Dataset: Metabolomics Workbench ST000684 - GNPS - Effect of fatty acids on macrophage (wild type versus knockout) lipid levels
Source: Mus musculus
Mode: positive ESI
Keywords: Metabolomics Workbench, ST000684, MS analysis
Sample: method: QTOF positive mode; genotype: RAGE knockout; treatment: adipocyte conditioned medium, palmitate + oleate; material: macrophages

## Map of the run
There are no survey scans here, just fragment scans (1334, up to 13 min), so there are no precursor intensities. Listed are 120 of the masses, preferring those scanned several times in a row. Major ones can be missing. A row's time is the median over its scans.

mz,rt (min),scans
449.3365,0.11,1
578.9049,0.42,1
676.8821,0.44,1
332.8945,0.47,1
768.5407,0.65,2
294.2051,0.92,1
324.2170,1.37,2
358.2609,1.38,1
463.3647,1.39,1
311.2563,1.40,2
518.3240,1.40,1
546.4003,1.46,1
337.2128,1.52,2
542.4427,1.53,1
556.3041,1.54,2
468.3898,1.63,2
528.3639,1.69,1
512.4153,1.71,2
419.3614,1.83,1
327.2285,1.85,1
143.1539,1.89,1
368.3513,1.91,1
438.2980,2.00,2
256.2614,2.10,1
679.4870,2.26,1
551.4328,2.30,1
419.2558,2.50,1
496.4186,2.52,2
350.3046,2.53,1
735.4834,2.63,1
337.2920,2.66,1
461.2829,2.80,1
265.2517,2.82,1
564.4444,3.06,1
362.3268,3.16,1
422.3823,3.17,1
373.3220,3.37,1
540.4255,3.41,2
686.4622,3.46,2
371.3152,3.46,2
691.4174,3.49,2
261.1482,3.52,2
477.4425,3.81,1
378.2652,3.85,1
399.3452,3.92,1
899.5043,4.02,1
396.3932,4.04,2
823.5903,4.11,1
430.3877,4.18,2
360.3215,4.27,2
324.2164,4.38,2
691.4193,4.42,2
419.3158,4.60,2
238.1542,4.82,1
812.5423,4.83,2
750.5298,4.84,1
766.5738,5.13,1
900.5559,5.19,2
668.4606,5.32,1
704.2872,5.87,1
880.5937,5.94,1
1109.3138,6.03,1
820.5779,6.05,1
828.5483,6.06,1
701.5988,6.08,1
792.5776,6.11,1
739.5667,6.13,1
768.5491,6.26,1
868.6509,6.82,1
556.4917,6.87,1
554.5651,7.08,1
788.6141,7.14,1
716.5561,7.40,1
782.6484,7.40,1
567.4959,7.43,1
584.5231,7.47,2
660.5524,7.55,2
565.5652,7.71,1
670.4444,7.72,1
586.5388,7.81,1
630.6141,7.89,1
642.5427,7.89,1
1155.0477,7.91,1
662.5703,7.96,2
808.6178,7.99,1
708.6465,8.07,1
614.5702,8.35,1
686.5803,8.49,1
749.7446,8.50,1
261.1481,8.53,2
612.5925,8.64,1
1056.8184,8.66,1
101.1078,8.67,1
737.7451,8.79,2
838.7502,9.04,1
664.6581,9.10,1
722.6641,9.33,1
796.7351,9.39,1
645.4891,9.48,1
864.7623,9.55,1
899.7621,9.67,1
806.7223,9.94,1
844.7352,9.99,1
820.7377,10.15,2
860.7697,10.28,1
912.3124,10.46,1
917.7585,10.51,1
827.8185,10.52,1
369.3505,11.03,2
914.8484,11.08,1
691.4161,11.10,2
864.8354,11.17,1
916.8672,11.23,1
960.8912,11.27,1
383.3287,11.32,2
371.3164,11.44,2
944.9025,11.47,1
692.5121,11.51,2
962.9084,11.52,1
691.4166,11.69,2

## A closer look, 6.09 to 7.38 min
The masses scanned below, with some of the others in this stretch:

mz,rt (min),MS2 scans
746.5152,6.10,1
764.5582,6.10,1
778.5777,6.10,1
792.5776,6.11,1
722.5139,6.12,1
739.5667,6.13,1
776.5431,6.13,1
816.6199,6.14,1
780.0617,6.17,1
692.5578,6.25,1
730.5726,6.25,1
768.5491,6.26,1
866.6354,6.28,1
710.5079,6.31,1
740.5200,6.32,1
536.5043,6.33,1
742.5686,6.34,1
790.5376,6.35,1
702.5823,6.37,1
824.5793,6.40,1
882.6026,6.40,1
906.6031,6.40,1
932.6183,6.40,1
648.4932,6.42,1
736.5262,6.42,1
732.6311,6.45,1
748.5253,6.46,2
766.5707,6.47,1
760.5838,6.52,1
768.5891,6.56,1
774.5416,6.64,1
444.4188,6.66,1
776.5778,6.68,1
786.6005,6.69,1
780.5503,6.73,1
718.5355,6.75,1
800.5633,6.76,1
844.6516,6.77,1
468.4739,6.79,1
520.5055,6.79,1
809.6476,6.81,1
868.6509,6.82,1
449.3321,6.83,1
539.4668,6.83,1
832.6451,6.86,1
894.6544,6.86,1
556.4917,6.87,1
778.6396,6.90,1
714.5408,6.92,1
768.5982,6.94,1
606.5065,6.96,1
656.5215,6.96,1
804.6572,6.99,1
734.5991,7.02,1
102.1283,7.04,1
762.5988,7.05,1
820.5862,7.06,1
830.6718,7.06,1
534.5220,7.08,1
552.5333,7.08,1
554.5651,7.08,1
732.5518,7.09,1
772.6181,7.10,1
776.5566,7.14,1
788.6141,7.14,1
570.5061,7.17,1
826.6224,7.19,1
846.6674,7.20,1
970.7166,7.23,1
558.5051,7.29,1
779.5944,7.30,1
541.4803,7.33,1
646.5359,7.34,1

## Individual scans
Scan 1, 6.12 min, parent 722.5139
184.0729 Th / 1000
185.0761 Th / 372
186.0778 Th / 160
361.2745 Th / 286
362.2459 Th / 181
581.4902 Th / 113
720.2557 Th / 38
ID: Composition C41H73NO7P+; not identified further. (p = 0.99). Class: Glycerophospholipids.
Assigned peaks: m/z 184.0729 C5H15NO4P+; m/z 361.2745 C23H37O3+; m/z 581.4902 C39H65O3+

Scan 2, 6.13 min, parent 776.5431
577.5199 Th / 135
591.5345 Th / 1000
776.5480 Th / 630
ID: phosphatidylserine; PS 35:1; C41H78NO10P; [M+H]+.
Assigned peaks: m/z 577.5199 C37H69O4+; m/z 591.5345 C38H71O4+; m/z 776.5480 C41H79NO10P+ precursor

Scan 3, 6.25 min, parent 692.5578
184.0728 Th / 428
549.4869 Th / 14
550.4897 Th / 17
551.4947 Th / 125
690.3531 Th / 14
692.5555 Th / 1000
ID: ether phosphatidylcholine; PC O-30:0; C38H78NO7P; [M+H]+.
Assigned peaks: m/z 184.0728 C5H15NO4P+; m/z 692.5555 C38H79NO7P+ precursor

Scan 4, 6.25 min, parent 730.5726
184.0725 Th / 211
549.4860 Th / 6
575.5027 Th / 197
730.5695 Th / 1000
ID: Ion formula probably C41H81NO7P+. (p = 0.72). Class: Glycerophospholipids.
Assigned peaks: m/z 184.0725 C5H15NO4P+; m/z 575.5027 C37H67O4+; m/z 730.5695 C41H81NO7P+ precursor

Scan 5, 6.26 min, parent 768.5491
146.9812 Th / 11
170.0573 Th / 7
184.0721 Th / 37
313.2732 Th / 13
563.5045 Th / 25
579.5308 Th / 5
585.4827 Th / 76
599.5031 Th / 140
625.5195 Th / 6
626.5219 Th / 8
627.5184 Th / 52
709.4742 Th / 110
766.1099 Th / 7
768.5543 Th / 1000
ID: Likely the lipid PC 33:1 (C41H80NO8P, [M+Na]+). (p = 0.86).
Assigned peaks: m/z 146.9812 C2H5NaO4P+; m/z 313.2732 C19H37O3+; m/z 709.4742 C38H71NaO8P+; m/z 768.5543 C41H80NNaO8P+ precursor

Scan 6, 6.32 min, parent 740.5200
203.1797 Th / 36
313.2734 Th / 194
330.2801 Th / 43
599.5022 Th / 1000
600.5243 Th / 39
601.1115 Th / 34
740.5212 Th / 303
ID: PE 36:4, C41H74NO8P, [M+H]+; phosphatidylethanolamine by its class-specific fragments.
Assigned peaks: m/z 313.2734 C19H37O3+; m/z 330.2801 C22H36NO+; m/z 599.5022 C39H67O4+; m/z 740.5212 C41H75NO8P+ precursor

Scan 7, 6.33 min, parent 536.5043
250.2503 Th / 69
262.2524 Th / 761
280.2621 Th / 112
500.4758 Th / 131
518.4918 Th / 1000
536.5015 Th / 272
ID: Ion C34H66NO3+, likely [M+H]+ of C34H65NO3; structure open. (p = 1.00). Class: Sphingolipids.
Assigned peaks: m/z 262.2524 C18H32N+; m/z 280.2621 C18H34NO+; m/z 518.4918 C34H64NO2+; m/z 536.5015 C34H66NO3+ precursor

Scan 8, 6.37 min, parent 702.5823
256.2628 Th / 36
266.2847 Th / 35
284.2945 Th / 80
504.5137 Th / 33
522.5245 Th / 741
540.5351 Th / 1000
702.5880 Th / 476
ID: [M+H]+ of C40H79NO8. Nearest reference: HexCer 34:0;O2; the fit is partial. Belongs to hexosylceramide.
Assigned peaks: m/z 256.2628 C16H34NO+; m/z 266.2847 C18H36N+; m/z 284.2945 C18H38NO+; m/z 504.5137 C34H66NO+; m/z 522.5245 C34H68NO2+; m/z 540.5351 C34H70NO3+; m/z 702.5880 C40H80NO8+ precursor

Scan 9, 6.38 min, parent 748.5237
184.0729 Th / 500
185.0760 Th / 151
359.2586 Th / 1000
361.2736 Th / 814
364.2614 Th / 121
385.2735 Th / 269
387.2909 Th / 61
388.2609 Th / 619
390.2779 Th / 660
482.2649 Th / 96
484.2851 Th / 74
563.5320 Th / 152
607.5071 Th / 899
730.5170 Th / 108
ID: Composition C43H75NO7P+; not identified further. (p = 1.00). Class: Glycerophospholipids.
Assigned peaks: m/z 184.0729 C5H15NO4P+; m/z 359.2586 C23H35O3+; m/z 361.2736 C23H37O3+; m/z 385.2735 C25H37O3+; m/z 482.2649 C25H41NO6P+; m/z 607.5071 C41H67O3+; m/z 730.5170 C43H73NO6P+

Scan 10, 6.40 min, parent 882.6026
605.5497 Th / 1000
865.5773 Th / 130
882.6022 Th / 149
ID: Ion C45H89NO13P+, likely [M+NH4]+ of C45H85O13P; structure open. (p = 1.00). Class: Glycerophospholipids.
Assigned peaks: m/z 605.5497 C39H73O4+; m/z 865.5773 C45H86O13P+; m/z 882.6022 C45H89NO13P+ precursor

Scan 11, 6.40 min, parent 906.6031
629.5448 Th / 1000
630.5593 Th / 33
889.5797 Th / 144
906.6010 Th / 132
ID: phosphatidylinositol; PI 38:3; C47H85O13P; [M+NH4]+. Sum composition; the individual chains are not resolved.
Assigned peaks: m/z 889.5797 C47H86O13P+; m/z 906.6010 C47H89NO13P+ precursor

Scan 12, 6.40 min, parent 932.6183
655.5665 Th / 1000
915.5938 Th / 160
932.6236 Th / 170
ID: Ion C49H91NO13P+, likely [M+NH4]+ of C49H87O13P; structure open. (p = 0.98). Class: Glycerophospholipids.
Assigned peaks: m/z 655.5665 C43H75O4+; m/z 915.5938 C49H88O13P+; m/z 932.6236 C49H91NO13P+ precursor

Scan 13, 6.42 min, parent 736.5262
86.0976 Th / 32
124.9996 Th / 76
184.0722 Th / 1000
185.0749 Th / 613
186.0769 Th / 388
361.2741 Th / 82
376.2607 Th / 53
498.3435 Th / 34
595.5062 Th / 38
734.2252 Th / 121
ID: Lipid: PC O-34:6 (C42H74NO7P, [M+H]+).
Assigned peaks: m/z 124.9996 C2H6O4P+; m/z 184.0722 C5H15NO4P+; m/z 186.0769 C8H12NO4+; m/z 361.2741 C23H37O3+

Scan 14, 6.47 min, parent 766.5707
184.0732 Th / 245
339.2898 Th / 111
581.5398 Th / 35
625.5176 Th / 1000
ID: Composition C44H81NO7P+; not identified further. (p = 0.99). Class: Glycerophospholipids.
Assigned peaks: m/z 184.0732 C5H15NO4P+; m/z 339.2898 C21H39O3+

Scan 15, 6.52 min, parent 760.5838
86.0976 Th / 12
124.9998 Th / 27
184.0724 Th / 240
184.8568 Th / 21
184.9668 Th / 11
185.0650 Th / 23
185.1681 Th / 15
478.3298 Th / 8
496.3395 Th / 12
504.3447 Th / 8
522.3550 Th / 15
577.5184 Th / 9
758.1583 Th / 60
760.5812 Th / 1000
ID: PC 34:1, C42H82NO8P, [M+H]+; phosphatidylcholine by its class-specific fragments. Sum composition; the individual chains are not resolved.
Assigned peaks: m/z 124.9998 C2H6O4P+; m/z 184.0724 C5H15NO4P+; m/z 496.3395 C24H51NO7P+; m/z 522.3550 C26H53NO7P+; m/z 760.5812 C42H83NO8P+ precursor

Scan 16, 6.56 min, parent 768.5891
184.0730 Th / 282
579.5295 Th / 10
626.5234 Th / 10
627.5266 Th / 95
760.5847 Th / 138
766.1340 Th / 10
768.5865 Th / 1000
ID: [M+H]+ of PC O-36:4, C44H82NO7P (rule-based lipid annotation).
Assigned peaks: m/z 184.0730 C5H15NO4P+; m/z 768.5865 C44H83NO7P+ precursor

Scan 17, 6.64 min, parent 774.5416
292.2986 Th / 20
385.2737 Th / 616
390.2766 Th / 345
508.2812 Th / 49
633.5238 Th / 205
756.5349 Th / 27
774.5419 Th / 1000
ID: Ion C45H77NO7P+, likely [M+H]+ of C45H76NO7P; structure open. (p = 1.00). Class: Glycerophospholipids.
Assigned peaks: m/z 385.2737 C25H37O3+; m/z 508.2812 C27H43NO6P+; m/z 633.5238 C43H69O3+; m/z 756.5349 C45H75NO6P+; m/z 774.5419 C45H77NO7P+ precursor

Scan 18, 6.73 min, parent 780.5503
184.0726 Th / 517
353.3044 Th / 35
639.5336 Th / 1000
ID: Composition C44H79NO8P+; not identified further. (p = 1.00). Class: Glycerophospholipids.
Assigned peaks: m/z 184.0726 C5H15NO4P+; m/z 639.5336 C42H71O4+

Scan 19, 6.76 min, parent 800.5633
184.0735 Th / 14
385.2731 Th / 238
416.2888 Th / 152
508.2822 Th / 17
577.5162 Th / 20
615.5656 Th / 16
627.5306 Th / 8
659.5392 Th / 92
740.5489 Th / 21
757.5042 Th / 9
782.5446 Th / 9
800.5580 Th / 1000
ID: Composition C47H79NO7P+; not identified further. (p = 0.99). Class: Glycerophospholipids.
Assigned peaks: m/z 184.0735 C5H15NO4P+; m/z 416.2888 C22H43NO4P+; m/z 508.2822 C27H43NO6P+; m/z 577.5162 C37H69O4+; m/z 659.5392 C45H71O3+; m/z 800.5580 C47H79NO7P+ precursor

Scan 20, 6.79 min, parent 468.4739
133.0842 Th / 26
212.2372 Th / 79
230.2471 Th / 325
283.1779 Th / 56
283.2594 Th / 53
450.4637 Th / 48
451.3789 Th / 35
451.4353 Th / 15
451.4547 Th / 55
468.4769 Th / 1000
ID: Mass differences fit H2O to 450.4637. Candidate ion formulas, none certain: C30H62NO2+ 0.88. The first would be C30H61NO2 as [M+H]+. Assuming C30H62NO2+: assigned ions: 450.4637 C30H60NO+, 230.2471 C14H32NO+, 212.2372 C14H30N+.

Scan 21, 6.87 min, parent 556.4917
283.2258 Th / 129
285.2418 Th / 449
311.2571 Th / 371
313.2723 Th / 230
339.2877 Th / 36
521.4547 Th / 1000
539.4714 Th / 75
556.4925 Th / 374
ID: diacylglycerol; DG 30:1; C33H62O5; [M+NH4]+. Only the total of carbons and double bonds is known.
Assigned peaks: m/z 283.2258 C17H31O3+; m/z 285.2418 C17H33O3+; m/z 311.2571 C19H35O3+; m/z 313.2723 C19H37O3+; m/z 521.4547 C33H61O4+; m/z 556.4925 C33H66NO5+ precursor

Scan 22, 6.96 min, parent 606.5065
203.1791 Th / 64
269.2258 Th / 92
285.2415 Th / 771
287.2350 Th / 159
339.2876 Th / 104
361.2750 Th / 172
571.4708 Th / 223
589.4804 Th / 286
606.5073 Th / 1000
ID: Level 3: DG 14:0_20:4 | C37H64O5 | [M+NH4]+.
Assigned peaks: m/z 203.1791 C15H23+; m/z 269.2258 C20H29+; m/z 285.2415 C17H33O3+; m/z 287.2350 C20H31O+; m/z 339.2876 C21H39O3+; m/z 361.2750 C23H37O3+; m/z 571.4708 C37H63O4+; m/z 589.4804 C37H65O5+; m/z 606.5073 C37H68NO5+ precursor

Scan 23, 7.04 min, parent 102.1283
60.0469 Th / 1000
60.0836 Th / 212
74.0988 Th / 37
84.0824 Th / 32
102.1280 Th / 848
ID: Ion formula probably C6H16N+.

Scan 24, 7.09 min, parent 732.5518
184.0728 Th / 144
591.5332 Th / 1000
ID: Composition C40H79NO8P+; not identified further. (p = 1.00). Class: Glycerophospholipids.
Assigned peaks: m/z 184.0728 C5H15NO4P+; m/z 591.5332 C38H71O4+

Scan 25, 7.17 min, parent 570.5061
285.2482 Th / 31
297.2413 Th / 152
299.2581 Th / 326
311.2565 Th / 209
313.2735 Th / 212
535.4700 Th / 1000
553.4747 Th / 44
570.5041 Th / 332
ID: Level 3: DG 31:1 | C34H64O5 | [M+NH4]+.
Assigned peaks: m/z 297.2413 C18H33O3+; m/z 299.2581 C18H35O3+; m/z 311.2565 C19H35O3+; m/z 313.2735 C19H37O3+; m/z 535.4700 C34H63O4+; m/z 570.5041 C34H68NO5+ precursor

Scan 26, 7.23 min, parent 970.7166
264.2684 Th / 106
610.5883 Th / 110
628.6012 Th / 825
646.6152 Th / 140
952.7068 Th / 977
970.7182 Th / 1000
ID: Ion C54H100NO13+, likely [M+H]+ of C54H99NO13; structure open. (p = 0.99). Class: Sphingolipids.
Assigned peaks: m/z 264.2684 C18H34N+; m/z 610.5883 C42H76NO+; m/z 628.6012 C42H78NO2+; m/z 646.6152 C42H80NO3+; m/z 952.7068 C54H98NO12+; m/z 970.7182 C54H100NO13+ precursor

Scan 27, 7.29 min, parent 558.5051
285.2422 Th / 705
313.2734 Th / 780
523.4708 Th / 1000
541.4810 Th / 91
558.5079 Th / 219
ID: Fragments are those of a diacylglycerol. Mass fits DG 14:0_16:0, C33H64O5, as [M+NH4]+. Branching and the place of the chain on the backbone are not determined.
Assigned peaks: m/z 285.2422 C17H33O3+; m/z 313.2734 C19H37O3+; m/z 523.4708 C33H63O4+; m/z 541.4810 C33H65O5+; m/z 558.5079 C33H68NO5+ precursor

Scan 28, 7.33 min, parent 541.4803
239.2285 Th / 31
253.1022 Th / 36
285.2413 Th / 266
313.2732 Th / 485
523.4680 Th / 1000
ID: Appears at about the same time as scan 27, and together they fit one molecule, C33H64O5, as [M+NH4]+ there and [M+H]+ here. That would make the ion C33H65O5+.
Assigned peaks: m/z 285.2413 C17H33O3+; m/z 313.2732 C19H37O3+; m/z 523.4680 C33H63O4+

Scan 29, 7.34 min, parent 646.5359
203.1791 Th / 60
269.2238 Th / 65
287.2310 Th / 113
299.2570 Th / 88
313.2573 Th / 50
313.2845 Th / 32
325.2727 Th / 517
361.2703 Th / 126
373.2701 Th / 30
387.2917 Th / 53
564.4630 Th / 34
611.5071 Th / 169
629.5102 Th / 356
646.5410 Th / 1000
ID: [M+NH4]+ of DG 37:5, C40H68O5 (rule-based lipid annotation). Only the total of carbons and double bonds is known.
Assigned peaks: m/z 203.1791 C15H23+; m/z 269.2238 C20H29+; m/z 299.2570 C18H35O3+; m/z 325.2727 C20H37O3+; m/z 361.2703 C23H37O3+; m/z 373.2701 C24H37O3+; m/z 564.4630 C34H62NO5+; m/z 629.5102 C40H69O5+; m/z 646.5410 C40H72NO5+ precursor

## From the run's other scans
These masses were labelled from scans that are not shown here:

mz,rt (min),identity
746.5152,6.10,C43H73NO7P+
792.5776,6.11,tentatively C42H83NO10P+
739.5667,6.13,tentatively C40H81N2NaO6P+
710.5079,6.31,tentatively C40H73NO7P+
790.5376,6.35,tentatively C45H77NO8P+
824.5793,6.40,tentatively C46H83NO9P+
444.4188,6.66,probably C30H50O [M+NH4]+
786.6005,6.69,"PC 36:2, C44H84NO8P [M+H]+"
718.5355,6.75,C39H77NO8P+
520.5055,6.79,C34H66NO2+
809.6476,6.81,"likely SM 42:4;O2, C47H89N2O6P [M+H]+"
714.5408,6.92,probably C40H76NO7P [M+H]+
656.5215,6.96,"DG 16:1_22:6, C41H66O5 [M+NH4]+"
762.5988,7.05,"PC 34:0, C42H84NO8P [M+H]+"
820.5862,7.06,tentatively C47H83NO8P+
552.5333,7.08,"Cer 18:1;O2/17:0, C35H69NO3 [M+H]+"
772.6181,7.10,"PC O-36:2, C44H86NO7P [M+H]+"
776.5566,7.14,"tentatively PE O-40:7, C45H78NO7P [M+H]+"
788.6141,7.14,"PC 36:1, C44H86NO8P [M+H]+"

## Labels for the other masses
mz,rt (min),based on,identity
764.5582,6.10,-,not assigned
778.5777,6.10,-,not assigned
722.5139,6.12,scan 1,C41H73NO7P+
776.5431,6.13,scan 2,"PS 35:1, C41H78NO10P [M+H]+"
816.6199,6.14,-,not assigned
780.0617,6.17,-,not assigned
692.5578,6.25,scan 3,"PC O-30:0, C38H78NO7P [M+H]+"
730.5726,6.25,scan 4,tentatively C41H81NO7P+
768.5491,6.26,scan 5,"likely PC 33:1, C41H80NO8P [M+Na]+"
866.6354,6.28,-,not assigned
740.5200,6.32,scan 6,"PE 36:4, C41H74NO8P [M+H]+"
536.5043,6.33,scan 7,probably C34H65NO3 [M+H]+
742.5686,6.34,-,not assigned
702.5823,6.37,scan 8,"tentatively HexCer 34:0;O2 or an isomer, C40H79NO8 [M+H]+"
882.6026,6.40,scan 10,probably C45H85O13P [M+NH4]+
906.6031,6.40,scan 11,"PI 38:3, C47H85O13P [M+NH4]+"
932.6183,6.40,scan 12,probably C49H87O13P [M+NH4]+
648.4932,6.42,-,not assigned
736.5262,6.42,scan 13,"PC O-34:6, C42H74NO7P [M+H]+"
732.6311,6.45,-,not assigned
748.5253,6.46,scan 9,C43H75NO7P+
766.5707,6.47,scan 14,C44H81NO7P+
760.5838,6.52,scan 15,"PC 34:1, C42H82NO8P [M+H]+"
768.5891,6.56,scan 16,"PC O-36:4, C44H82NO7P [M+H]+"
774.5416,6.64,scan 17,probably C45H76NO7P [M+H]+
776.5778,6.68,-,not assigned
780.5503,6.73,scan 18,C44H79NO8P+
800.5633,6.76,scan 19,C47H79NO7P+
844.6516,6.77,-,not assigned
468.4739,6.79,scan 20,not assigned
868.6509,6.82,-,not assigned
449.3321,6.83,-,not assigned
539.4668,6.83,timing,probably [M+H]+ of the molecule that gives 556.4917 (DG 30:1)
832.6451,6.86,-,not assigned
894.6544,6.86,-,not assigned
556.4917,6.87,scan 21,"DG 30:1, C33H62O5 [M+NH4]+"
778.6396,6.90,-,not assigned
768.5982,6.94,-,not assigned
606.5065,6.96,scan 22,"DG 14:0_20:4, C37H64O5 [M+NH4]+"
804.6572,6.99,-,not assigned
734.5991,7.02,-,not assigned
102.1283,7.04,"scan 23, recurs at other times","tentatively C6H16N+ (perhaps background, or a peak's tail)"
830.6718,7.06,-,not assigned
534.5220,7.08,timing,probably [M+H-H2O]+ of the molecule that gives 552.5333 (Cer 18:1;O2/17:0)
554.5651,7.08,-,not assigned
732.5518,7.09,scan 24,C40H79NO8P+
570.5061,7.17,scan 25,"DG 31:1, C34H64O5 [M+NH4]+"
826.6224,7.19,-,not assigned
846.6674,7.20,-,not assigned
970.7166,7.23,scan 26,probably C54H99NO13 [M+H]+
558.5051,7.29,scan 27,"DG 14:0_16:0, C33H64O5 [M+NH4]+"
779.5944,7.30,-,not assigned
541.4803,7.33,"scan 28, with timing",probably [M+H]+ of the molecule that gives 558.5051 (DG 14:0_16:0)
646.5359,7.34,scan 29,"DG 37:5, C40H68O5 [M+NH4]+"

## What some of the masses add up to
- At 6.87 min, 2 masses probably come from one molecule, DG 30:1 (C33H62O5): 556.4917 [M+NH4]+ and 539.4668 [M+H]+.
- At 7.08 min, 2 masses probably come from one molecule, Cer 18:1;O2/17:0 (C35H69NO3): 552.5333 [M+H]+ and 534.5220 [M+H-H2O]+.
- At 7.29 min, 2 masses probably come from one molecule, DG 14:0_16:0 (C33H64O5): 558.5051 [M+NH4]+ and 541.4803 [M+H]+.